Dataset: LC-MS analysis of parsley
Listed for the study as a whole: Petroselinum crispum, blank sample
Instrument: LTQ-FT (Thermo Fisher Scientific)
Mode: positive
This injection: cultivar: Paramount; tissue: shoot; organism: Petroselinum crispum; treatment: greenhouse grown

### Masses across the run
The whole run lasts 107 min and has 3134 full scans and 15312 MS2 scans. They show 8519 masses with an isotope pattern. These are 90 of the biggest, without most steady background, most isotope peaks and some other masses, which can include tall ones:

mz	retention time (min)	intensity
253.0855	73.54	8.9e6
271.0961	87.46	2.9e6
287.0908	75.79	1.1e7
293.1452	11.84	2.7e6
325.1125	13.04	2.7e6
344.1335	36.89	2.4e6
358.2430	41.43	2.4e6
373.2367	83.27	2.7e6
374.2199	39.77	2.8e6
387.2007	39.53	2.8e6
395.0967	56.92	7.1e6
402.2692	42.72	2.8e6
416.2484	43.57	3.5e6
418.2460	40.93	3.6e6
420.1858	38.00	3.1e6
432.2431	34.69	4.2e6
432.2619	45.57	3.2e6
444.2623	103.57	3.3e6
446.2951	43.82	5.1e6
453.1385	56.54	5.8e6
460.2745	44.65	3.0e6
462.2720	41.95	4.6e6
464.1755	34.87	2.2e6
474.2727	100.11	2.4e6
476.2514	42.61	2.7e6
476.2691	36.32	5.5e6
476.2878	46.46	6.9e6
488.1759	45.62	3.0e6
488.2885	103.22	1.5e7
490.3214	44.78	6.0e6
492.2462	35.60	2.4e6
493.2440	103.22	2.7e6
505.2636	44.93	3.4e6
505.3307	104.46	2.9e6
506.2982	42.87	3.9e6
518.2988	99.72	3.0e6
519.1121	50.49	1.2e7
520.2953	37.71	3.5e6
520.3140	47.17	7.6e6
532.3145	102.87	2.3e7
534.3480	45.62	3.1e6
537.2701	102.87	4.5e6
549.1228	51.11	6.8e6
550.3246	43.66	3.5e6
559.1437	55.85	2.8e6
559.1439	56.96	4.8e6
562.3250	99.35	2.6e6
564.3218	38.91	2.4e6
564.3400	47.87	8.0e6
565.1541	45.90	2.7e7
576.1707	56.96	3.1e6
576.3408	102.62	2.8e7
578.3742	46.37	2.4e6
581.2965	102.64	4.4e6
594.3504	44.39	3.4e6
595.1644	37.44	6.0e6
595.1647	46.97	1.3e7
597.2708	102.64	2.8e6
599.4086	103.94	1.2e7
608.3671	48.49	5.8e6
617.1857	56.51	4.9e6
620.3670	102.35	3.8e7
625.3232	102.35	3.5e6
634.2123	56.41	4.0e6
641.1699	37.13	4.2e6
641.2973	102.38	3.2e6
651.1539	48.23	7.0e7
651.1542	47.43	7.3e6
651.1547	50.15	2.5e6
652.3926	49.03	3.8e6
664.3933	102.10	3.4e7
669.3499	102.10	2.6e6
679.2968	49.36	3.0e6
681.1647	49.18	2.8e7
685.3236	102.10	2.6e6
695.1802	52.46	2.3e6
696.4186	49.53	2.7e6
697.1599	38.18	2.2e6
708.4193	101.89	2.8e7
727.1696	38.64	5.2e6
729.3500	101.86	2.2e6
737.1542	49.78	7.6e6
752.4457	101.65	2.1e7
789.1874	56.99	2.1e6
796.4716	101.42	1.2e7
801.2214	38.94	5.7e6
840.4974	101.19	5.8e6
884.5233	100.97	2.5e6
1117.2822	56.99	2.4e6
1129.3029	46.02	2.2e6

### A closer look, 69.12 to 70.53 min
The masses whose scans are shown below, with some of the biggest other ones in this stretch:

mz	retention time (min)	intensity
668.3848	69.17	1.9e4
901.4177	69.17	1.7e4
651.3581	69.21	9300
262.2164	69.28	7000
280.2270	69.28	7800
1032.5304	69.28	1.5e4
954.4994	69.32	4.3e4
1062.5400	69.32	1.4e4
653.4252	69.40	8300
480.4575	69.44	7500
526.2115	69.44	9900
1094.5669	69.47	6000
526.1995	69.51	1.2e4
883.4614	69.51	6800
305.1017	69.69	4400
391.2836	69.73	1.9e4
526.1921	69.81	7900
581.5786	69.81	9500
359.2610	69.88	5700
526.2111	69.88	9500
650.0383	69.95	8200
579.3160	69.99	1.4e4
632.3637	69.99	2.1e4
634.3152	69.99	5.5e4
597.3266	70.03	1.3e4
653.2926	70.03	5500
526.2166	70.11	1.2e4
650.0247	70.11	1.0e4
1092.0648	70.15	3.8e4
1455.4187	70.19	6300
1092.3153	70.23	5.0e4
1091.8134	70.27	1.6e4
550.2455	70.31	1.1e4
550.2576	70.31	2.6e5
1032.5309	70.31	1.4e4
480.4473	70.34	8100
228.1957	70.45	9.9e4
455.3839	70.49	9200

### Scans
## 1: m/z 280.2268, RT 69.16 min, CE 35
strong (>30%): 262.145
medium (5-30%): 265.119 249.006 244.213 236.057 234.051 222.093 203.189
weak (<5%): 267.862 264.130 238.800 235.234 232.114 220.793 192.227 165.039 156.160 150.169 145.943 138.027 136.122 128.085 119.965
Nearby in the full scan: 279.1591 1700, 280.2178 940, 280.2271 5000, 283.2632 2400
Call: Tentative composition C17H30NO2+. Some main peaks are unassigned, so the spectrum may be mixed.

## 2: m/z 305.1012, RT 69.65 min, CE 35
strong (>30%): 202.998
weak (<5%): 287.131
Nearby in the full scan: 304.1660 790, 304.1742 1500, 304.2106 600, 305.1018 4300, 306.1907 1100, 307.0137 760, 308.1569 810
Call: Tentative composition C16H17O6+. This scan alone may not settle the call.

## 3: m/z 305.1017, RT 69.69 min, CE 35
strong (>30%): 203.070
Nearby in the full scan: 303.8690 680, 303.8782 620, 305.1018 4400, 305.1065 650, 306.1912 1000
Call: Tentative composition C16H17O6+.
Assigned peaks: 203.070 C12H11O3+

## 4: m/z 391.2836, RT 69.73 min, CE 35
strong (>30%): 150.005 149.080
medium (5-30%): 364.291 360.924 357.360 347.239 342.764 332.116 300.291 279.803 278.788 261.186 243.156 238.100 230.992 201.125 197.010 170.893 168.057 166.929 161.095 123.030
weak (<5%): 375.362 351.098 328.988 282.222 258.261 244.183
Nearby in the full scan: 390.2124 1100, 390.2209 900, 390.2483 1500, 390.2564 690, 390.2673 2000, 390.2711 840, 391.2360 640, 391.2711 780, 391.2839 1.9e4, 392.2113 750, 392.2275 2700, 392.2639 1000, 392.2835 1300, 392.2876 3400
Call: Tentative composition C24H39O4+. Some main peaks are unassigned, so the spectrum may be mixed.

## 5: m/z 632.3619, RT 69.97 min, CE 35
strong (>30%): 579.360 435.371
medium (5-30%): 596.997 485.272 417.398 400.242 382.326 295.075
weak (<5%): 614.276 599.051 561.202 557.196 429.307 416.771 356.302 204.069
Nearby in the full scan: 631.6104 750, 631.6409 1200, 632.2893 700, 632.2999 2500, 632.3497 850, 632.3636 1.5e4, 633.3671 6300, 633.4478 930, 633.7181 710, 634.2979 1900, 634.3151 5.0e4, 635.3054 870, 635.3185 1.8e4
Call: Ranked ion formulas (unconfirmed): C35H54NO7S+, score 0.11. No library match.

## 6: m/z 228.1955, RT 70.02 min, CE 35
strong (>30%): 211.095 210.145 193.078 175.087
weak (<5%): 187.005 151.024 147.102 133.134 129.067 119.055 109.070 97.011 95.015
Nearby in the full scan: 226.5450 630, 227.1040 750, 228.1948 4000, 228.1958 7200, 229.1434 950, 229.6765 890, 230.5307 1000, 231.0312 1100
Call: Tentative composition C13H26NO2+. This scan alone may not settle the call. Some main peaks are unassigned, so the spectrum may be mixed.

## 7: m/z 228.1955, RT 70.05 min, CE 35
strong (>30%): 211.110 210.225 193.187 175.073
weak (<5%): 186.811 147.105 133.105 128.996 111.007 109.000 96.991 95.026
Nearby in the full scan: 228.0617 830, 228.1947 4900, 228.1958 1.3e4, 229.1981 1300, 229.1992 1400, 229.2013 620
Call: Tentative composition C13H26NO2+. Some main peaks are unassigned, so the spectrum may be mixed.

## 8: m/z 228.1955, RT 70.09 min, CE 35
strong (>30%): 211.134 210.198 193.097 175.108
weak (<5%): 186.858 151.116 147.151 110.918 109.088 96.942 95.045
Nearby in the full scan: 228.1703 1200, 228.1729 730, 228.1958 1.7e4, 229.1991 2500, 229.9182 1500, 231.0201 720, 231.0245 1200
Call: Tentative composition C13H26NO2+. This scan alone may not settle the call. Some main peaks are unassigned, so the spectrum may be mixed.

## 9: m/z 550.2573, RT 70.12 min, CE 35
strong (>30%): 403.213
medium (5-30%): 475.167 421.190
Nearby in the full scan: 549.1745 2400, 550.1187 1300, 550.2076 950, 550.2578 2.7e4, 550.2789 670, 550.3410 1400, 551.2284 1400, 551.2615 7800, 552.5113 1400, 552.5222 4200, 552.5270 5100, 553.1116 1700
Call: Ranked ion formulas (unconfirmed): C27H40N3O7S+, score 0.12. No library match.

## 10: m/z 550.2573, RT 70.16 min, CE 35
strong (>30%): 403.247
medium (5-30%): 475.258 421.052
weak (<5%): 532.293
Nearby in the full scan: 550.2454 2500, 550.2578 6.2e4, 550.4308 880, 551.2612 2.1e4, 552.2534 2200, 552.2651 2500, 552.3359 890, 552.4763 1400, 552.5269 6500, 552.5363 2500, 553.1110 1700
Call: Ranked ion formulas (unconfirmed): C27H40N3O7S+, score 0.16. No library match.

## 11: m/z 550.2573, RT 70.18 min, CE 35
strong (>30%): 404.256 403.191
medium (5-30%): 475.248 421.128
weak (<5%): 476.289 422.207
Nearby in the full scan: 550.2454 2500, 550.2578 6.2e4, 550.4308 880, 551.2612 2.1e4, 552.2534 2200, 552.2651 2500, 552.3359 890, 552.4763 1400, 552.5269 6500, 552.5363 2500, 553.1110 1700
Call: Ranked ion formulas (unconfirmed): C27H40N3O7S+, score 0.28. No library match.

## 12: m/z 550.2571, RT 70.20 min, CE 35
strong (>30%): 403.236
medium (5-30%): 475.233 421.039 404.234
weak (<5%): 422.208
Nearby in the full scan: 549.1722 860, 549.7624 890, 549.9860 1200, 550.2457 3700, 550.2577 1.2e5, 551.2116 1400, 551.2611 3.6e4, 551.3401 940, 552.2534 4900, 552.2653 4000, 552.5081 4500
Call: Ranked ion formulas (unconfirmed): C35H36NO5+, score 0.08. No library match.

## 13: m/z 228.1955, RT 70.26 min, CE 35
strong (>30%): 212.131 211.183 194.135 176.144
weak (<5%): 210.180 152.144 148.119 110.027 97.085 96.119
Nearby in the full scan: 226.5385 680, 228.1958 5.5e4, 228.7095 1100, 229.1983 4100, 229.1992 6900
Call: Tentative composition C13H26NO2+. This scan alone may not settle the call. Some main peaks are unassigned, so the spectrum may be mixed.

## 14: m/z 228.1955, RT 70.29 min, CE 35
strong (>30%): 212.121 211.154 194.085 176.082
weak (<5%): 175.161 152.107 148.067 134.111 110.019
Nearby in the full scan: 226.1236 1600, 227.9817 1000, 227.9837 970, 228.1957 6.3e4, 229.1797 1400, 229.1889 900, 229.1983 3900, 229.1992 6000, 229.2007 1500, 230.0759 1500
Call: Tentative composition C13H26NO2+. Some main peaks are unassigned, so the spectrum may be mixed.

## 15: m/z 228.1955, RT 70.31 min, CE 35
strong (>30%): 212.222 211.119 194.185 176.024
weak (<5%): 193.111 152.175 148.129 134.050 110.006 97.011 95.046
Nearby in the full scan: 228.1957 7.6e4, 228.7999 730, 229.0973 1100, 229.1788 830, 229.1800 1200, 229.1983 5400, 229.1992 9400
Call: Tentative composition C13H26NO2+. Some main peaks are unassigned, so the spectrum may be mixed.

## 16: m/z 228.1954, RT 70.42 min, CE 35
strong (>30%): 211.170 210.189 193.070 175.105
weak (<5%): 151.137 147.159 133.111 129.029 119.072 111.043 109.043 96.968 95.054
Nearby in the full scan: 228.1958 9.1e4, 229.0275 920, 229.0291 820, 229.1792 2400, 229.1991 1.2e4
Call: Tentative composition C13H26NO2+. Some main peaks are unassigned, so the spectrum may be mixed.

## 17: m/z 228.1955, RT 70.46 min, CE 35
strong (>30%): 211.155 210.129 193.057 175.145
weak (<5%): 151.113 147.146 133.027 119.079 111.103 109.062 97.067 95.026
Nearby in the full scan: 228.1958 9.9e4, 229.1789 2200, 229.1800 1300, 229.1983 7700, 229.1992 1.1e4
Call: Tentative composition C13H26NO2+. This scan alone may not settle the call. Some main peaks are unassigned, so the spectrum may be mixed.

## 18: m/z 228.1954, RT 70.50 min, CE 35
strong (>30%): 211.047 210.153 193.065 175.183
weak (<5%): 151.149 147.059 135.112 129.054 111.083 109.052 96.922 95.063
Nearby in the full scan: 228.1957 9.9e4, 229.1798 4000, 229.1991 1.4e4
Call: Tentative composition C13H26NO2+. This scan alone may not settle the call. Some main peaks are unassigned, so the spectrum may be mixed.

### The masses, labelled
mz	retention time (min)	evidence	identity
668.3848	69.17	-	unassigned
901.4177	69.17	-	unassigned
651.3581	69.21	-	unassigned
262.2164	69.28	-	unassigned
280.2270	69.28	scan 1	tentatively C17H30NO2+ (the spectrum may be mixed)
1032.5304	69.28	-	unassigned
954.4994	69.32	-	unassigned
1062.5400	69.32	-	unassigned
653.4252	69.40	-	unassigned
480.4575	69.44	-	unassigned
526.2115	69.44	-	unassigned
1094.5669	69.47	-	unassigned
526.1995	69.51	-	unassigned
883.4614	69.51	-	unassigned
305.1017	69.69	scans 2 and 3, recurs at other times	tentatively C16H17O6+ (perhaps background, or a peak's tail)
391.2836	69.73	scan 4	tentatively C24H39O4+ (the spectrum may be mixed)
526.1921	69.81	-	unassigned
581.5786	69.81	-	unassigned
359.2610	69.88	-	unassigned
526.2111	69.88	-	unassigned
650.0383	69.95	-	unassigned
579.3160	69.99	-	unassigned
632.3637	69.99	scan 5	unassigned
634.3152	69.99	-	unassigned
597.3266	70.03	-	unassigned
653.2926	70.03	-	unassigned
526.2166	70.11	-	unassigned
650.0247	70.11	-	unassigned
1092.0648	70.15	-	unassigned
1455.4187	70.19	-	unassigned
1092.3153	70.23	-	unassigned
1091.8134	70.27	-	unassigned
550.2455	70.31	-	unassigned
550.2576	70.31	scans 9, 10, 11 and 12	unassigned
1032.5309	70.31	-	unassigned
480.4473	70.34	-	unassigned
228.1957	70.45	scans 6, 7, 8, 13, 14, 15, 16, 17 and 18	tentatively C13H26NO2+ (the spectrum may be mixed)
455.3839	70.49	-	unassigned